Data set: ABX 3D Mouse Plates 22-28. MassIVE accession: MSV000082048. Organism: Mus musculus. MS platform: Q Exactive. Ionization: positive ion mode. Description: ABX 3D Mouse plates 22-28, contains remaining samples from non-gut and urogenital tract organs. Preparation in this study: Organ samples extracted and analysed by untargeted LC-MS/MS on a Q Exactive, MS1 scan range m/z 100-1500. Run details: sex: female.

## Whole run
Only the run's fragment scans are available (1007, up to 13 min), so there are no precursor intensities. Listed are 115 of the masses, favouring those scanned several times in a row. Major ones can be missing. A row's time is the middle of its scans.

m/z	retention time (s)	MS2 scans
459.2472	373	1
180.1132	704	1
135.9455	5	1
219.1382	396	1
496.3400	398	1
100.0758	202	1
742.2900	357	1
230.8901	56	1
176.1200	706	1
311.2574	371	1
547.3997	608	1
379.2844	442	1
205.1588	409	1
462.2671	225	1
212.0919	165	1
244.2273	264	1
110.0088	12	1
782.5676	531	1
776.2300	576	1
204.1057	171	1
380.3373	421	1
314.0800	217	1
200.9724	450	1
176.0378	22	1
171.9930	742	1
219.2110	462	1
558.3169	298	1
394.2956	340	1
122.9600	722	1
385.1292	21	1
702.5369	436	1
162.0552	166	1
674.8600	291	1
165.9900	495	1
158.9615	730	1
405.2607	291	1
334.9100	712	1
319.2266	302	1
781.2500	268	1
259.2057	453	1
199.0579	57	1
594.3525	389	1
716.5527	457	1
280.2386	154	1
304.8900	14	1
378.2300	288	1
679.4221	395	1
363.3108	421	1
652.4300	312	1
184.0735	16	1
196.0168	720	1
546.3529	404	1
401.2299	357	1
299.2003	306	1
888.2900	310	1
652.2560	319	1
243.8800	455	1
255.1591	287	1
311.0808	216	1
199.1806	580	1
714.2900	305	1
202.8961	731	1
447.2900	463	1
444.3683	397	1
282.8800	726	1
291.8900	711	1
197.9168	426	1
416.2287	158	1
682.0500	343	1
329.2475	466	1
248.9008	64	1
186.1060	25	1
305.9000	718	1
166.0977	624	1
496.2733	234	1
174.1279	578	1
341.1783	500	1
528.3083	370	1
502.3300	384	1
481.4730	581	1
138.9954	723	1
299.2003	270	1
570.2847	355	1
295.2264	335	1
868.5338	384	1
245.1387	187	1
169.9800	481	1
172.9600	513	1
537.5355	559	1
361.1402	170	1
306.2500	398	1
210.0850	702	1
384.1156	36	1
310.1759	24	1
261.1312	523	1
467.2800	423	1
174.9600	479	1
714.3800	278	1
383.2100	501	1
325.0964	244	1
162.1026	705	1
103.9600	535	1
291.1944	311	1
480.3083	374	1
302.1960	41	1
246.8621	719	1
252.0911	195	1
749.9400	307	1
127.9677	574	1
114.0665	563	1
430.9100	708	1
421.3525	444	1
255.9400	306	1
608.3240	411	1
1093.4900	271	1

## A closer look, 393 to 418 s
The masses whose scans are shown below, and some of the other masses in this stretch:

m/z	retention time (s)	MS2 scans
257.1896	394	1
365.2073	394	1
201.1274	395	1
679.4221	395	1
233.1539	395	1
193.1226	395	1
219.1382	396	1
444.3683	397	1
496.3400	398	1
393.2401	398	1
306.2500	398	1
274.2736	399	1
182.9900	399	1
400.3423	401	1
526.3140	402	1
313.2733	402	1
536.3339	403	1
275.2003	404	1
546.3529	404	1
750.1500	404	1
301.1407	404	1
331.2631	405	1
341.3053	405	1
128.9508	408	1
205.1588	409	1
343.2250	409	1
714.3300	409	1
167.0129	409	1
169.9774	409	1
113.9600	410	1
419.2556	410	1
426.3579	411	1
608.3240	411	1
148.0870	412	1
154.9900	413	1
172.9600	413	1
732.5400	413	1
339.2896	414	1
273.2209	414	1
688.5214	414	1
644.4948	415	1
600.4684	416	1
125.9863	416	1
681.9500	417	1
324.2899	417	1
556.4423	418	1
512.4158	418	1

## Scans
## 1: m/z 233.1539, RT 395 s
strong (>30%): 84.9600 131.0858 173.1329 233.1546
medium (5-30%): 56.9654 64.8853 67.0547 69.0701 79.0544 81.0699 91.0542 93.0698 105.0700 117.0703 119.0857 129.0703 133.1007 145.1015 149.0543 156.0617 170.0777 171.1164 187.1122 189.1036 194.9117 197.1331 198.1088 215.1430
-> Composition C15H21O2+; not identified further.
Peaks:
  67.0547 = C5H7+
  69.0701 = C5H9+
  79.0544 = C6H7+
  81.0699 = C6H9+
  91.0542 = C7H7+
  93.0698 = C7H9+
  105.0700 = C8H9+
  117.0703 = C9H9+
  119.0857 = C9H11+
  129.0703 = C10H9+
  131.0858 = C10H11+
  133.1007 = C10H13+
  145.1015 = C11H13+ (C4H8O2 lost)
  171.1164 = C13H15+ (C2H6O2 lost)
  173.1329 = C13H17+ (C2H4O2 lost)
  187.1122 = C13H15O+ (C2H6O lost)
  197.1331 = C15H17+ (2 H2O lost)
  215.1430 = C15H19O+ (H2O lost)
  233.1546 = C15H21O2+ (precursor)
Candidates for C15H20O2 [M+H]+, with the chance of each:
  Helenine, C=C1C(=O)OC2CC3(C)CCCC(C)C3=CC12, p=0.28
  alpha-Cyclocostunolide, C=C1C(=O)OC2C1CCC1(C)CCC=C(C)C21, p=0.06
  something else, p=0.66

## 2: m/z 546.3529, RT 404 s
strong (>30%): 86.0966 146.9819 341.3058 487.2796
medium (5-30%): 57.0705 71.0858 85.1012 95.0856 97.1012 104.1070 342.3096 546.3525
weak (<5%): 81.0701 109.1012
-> C26H54NNaO7P+; most likely C26H54NO7P as [M+Na]+. No structure assigned. Class: Glycerophospholipids.
Peaks:
  57.0705 = C4H9+
  71.0858 = C5H11+
  81.0701 = C6H9+
  85.1012 = C6H13+
  86.0966 = C5H12N+
  95.0856 = C7H11+
  97.1012 = C7H13+
  104.1070 = C5H14NO+
  109.1012 = C8H13+
  146.9819 = C2H5NaO4P+
  341.3058 = C21H41O3+
  487.2796 = C23H45NaO7P+ (C3H9N lost)
  546.3525 = C26H54NNaO7P+ (precursor)

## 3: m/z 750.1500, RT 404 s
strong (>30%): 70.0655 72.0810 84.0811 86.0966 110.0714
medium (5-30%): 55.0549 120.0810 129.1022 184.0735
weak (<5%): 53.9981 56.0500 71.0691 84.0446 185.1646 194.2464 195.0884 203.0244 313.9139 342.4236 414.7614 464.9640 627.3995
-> Small ions: 129.1022 C6H13N2O+, 120.0810 C8H10N+, 110.0714 C5H8N3+, 86.0966 C5H12N+, 84.0811 C5H10N+, 72.0810 C4H10N+, 70.0655 C4H8N+, 55.0549 C4H7+. Often a marker: 120.0810 (phenylalanine immonium), 110.0714 (histidine immonium), 84.0811 (lysine or pipecolate immonium); isomers are possible.

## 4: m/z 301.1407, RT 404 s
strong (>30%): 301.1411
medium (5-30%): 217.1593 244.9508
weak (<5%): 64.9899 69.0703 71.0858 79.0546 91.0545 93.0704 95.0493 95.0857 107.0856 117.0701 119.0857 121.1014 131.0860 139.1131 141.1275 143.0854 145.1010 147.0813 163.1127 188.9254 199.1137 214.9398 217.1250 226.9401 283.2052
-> Best ion formula, uncertain: C16H22NaO4+.
Peaks:
  69.0703 = C5H9+
  71.0858 = C5H11+
  79.0546 = C6H7+
  91.0545 = C7H7+
  93.0704 = C7H9+
  95.0493 = C6H7O+
  95.0857 = C7H11+
  107.0856 = C8H11+
  117.0701 = C9H9+
  119.0857 = C9H11+
  121.1014 = C9H13+
  131.0860 = C10H11+
  141.1275 = C9H17O+
  143.0854 = C11H11+
  145.1010 = C11H13+
  147.0813 = C10H11O+
  163.1127 = C11H15O+
  217.1593 = C15H21O+ (CHNaO3 lost)
  301.1411 = C16H22NaO4+ (precursor)

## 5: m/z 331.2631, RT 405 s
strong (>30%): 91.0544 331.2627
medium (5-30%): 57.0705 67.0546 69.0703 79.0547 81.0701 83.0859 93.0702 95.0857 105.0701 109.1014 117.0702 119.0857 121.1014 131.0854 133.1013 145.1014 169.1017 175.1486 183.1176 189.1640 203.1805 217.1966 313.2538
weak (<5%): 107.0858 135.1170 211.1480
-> C22H35O2+; most likely C22H34O2 as [M+H]+. No structure assigned.
Peaks:
  57.0705 = C4H9+
  67.0546 = C5H7+
  69.0703 = C5H9+
  79.0547 = C6H7+
  81.0701 = C6H9+
  83.0859 = C6H11+
  91.0544 = C7H7+
  93.0702 = C7H9+
  95.0857 = C7H11+
  105.0701 = C8H9+
  107.0858 = C8H11+
  109.1014 = C8H13+
  117.0702 = C9H9+
  119.0857 = C9H11+
  121.1014 = C9H13+
  131.0854 = C10H11+
  133.1013 = C10H13+
  135.1170 = C10H15+
  145.1014 = C11H13+
  169.1017 = C13H13+
  175.1486 = C13H19+
  189.1640 = C14H21+
  203.1805 = C15H23+
  313.2538 = C22H33O+ (H2O lost)
  331.2627 = C22H35O2+ (precursor)

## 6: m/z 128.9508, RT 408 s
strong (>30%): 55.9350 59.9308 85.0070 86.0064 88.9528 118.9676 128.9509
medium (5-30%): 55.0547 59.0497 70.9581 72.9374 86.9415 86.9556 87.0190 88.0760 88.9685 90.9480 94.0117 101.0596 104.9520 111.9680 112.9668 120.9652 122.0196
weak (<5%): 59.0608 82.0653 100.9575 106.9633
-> Reads as inorganic or metal-containing ion.

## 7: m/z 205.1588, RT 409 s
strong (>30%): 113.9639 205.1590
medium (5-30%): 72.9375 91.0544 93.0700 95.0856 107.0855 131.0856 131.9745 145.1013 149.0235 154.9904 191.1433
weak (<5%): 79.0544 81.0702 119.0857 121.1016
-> Composition C14H21O+; not identified further. Some main peaks are unassigned, so the spectrum may be mixed.

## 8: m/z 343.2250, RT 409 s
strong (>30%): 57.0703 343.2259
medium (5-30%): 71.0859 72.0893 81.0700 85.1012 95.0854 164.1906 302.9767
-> Best ion formula, uncertain: C20H32NaO3+.
Peaks:
  57.0703 = C4H9+
  71.0859 = C5H11+
  81.0700 = C6H9+
  85.1012 = C6H13+
  95.0854 = C7H11+
  343.2259 = C20H32NaO3+ (precursor)
Candidates for C20H32O3 [M+Na]+, with the chance of each:
  11-methyldodecyl 4-hydroxybenzoate, CC(C)CCCCCCCCCCOC(=O)c1ccc(O)cc1, p=0.16
  tridecyl 4-hydroxybenzoate, CCCCCCCCCCCCCOC(=O)c1ccc(O)cc1, p=0.04
  (2-hydroxyphenyl) tetradecanoate, CCCCCCCCCCCCCC(=O)Oc1ccccc1O, p=0.03
  something else, p=0.77

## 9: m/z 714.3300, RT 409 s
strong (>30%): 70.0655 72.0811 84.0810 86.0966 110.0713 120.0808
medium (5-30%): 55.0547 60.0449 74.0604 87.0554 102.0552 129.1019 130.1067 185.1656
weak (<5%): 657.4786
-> Formula candidates: C29H52N3O17+ 0.13. Small ions: 120.0808 C8H10N+, 110.0713 C5H8N3+, 102.0552 C4H8NO2+, 87.0554 C3H7N2O+, 86.0966 C5H12N+, 84.0810 C5H10N+, 74.0604 C3H8NO+, 72.0811 C4H10N+, 70.0655 C4H8N+, 60.0449 C2H6NO+, 55.0547 C4H7+. Often a marker: 120.0808 (phenylalanine immonium), 110.0713 (histidine immonium), 86.0966 (leucine or isoleucine immonium); isomers are possible.

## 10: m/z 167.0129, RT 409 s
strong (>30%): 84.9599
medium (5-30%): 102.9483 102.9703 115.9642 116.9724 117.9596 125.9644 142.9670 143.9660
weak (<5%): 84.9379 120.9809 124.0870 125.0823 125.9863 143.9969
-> Reads as inorganic or metal-containing ion.

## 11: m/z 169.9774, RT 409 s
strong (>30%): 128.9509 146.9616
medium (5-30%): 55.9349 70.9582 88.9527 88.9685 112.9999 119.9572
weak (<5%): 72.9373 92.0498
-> Reads as inorganic or metal-containing ion.

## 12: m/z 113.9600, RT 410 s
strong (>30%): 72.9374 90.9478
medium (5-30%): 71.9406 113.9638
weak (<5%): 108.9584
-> Reads as inorganic or metal-containing ion.

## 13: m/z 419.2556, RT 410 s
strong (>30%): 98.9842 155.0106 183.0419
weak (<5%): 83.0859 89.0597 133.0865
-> Formula candidates: C21H40O6P+ 0.66; C26H36NaO3+ 0.12. The first would be C21H39O6P as [M+H]+. If C21H40O6P+: fragment formulas: 183.0419 C5H12O5P+, 155.0106 C3H8O5P+, 98.9842 H4O4P+.

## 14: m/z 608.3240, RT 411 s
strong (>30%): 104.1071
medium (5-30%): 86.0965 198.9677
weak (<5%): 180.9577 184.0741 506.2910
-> Small ions: 104.1071 C5H14NO+, 86.0965 C5H12N+. Often a marker: 104.1071 (choline); isomers are possible.

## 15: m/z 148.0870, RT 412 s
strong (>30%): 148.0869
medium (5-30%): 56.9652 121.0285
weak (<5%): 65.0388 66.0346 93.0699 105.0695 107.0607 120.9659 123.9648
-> Best ion formula, uncertain: C8H10N3+.

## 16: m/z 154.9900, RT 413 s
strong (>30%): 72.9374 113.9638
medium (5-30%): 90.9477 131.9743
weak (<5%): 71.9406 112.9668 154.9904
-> Reads as inorganic or metal-containing ion.

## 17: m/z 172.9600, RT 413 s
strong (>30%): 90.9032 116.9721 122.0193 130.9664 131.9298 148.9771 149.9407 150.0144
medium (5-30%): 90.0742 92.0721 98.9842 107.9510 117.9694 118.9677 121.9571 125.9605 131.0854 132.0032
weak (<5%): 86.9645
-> Reads as inorganic or metal-containing ion.

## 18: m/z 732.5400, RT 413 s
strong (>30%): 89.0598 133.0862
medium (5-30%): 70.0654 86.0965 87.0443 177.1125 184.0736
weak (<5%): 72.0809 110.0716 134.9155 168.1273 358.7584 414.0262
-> Small ions: 133.0862 C6H13O3+, 89.0598 C4H9O2+, 87.0443 C4H7O2+, 86.0965 C5H12N+, 70.0654 C4H8N+. Often a marker: 133.0862 (polyethylene glycol unit), 89.0598 (polyethylene glycol unit); isomers are possible.

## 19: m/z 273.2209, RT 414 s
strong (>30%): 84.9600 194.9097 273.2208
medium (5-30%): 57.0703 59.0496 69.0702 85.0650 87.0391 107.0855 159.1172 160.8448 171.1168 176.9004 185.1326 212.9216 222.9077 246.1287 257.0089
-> Best ion formula, uncertain: C19H29O+. A better scan would help confirm this.

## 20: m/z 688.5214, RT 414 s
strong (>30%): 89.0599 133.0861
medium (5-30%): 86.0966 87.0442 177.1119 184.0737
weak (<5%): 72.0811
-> C34H74NO12+; most likely C34H70O12 as [M+NH4]+. No structure assigned. Class: Organooxygen compounds.
Peaks:
  87.0442 = C4H7O2+
  89.0599 = C4H9O2+
  133.0861 = C6H13O3+
  177.1119 = C8H17O4+
Candidates for C34H70O12 [M+NH4]+, with the chance of each:
  CCCCCCCCCCCCOCCOCCOCCOCCOCCOCCOCCOCCOCCOCCOCCO, p=0.36
  CCCCCCCCCCC(C)OCCOCCOCCOCCOCCOCCOCCOCCOCCOCCOCCO (in silico), p=0.04
  something else, p=0.60

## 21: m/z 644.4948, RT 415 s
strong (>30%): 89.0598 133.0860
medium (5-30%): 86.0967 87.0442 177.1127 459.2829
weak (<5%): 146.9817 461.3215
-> C32H70NO11+; most likely C32H66O11 as [M+NH4]+. No structure assigned.
Peaks:
  87.0442 = C4H7O2+
  89.0598 = C4H9O2+
  133.0860 = C6H13O3+
  177.1127 = C8H17O4+
Candidates for C32H66O11 [M+NH4]+, with the chance of each:
  CCCCCCCCCCCCOCCOCCOCCOCCOCCOCCOCCOCCOCCOCCO, p=0.37
  CC(C)CC(C)CC(CC(C)C)OCCOCCOCCOCCOCCOCCOCCOCCOCCOCCO, p=0.06
  CCCCCCCCCCC(C)OCCOCCOCCOCCOCCOCCOCCOCCOCCOCCO (in silico), p=0.04
  something else, p=0.53

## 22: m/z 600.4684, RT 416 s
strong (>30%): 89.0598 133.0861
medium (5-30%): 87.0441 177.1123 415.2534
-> [M+NH4]+ of C30H62O10; probably Polidocanol, CCCCCCCCCCCCOCCOCCOCCOCCOCCOCCOCCOCCOCCO or a near isomer.
Peaks:
  87.0441 = C4H7O2+
  89.0598 = C4H9O2+
  133.0861 = C6H13O3+
  177.1123 = C8H17O4+
  415.2534 = C18H39O10+

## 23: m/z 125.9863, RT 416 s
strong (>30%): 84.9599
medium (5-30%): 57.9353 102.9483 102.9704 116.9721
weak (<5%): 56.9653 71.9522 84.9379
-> Reads as inorganic or metal-containing ion.

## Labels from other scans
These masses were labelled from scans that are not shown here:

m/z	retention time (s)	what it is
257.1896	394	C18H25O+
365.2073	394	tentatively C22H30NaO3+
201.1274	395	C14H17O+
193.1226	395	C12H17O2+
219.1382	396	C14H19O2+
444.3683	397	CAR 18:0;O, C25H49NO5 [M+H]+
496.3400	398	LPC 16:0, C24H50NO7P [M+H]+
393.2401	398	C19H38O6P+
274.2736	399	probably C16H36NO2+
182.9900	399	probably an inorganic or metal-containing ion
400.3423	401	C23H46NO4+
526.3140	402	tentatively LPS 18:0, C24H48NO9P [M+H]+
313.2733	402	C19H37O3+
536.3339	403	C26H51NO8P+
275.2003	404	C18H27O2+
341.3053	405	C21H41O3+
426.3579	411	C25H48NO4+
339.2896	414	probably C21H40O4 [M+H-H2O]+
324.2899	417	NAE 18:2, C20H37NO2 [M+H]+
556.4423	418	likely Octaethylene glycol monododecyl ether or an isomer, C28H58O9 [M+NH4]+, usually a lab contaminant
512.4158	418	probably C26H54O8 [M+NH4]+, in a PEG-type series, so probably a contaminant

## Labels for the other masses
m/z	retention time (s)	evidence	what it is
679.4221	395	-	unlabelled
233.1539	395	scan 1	C15H21O2+
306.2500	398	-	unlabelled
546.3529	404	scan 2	probably C26H54NO7P [M+Na]+
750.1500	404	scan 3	unlabelled
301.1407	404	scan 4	tentatively C16H22NaO4+
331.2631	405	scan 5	probably C22H34O2 [M+H]+
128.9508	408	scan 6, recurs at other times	probably an inorganic or metal-containing ion (perhaps background, or a peak's tail)
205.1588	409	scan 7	probably C14H21O+ (the spectrum may be mixed)
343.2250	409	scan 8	tentatively C20H32NaO3+
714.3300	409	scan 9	unlabelled
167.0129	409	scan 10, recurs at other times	probably an inorganic or metal-containing ion (perhaps background, or a peak's tail)
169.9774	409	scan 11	probably an inorganic or metal-containing ion
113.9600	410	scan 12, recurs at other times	probably an inorganic or metal-containing ion (perhaps background, or a peak's tail)
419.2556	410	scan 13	unlabelled
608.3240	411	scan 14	unlabelled
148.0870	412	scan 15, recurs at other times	tentatively C8H10N3+ (perhaps background, or a peak's tail)
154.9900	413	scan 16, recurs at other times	probably an inorganic or metal-containing ion (perhaps background, or a peak's tail)
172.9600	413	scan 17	probably an inorganic or metal-containing ion
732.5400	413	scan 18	unlabelled
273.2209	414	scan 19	tentatively C19H29O+
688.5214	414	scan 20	probably C34H70O12 [M+NH4]+, in a PEG-type series, so probably a contaminant
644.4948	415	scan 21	probably C32H66O11 [M+NH4]+, in a PEG-type series, so probably a contaminant
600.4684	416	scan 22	likely Polidocanol or an isomer, C30H62O10 [M+NH4]+, usually a lab contaminant
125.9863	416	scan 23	probably an inorganic or metal-containing ion
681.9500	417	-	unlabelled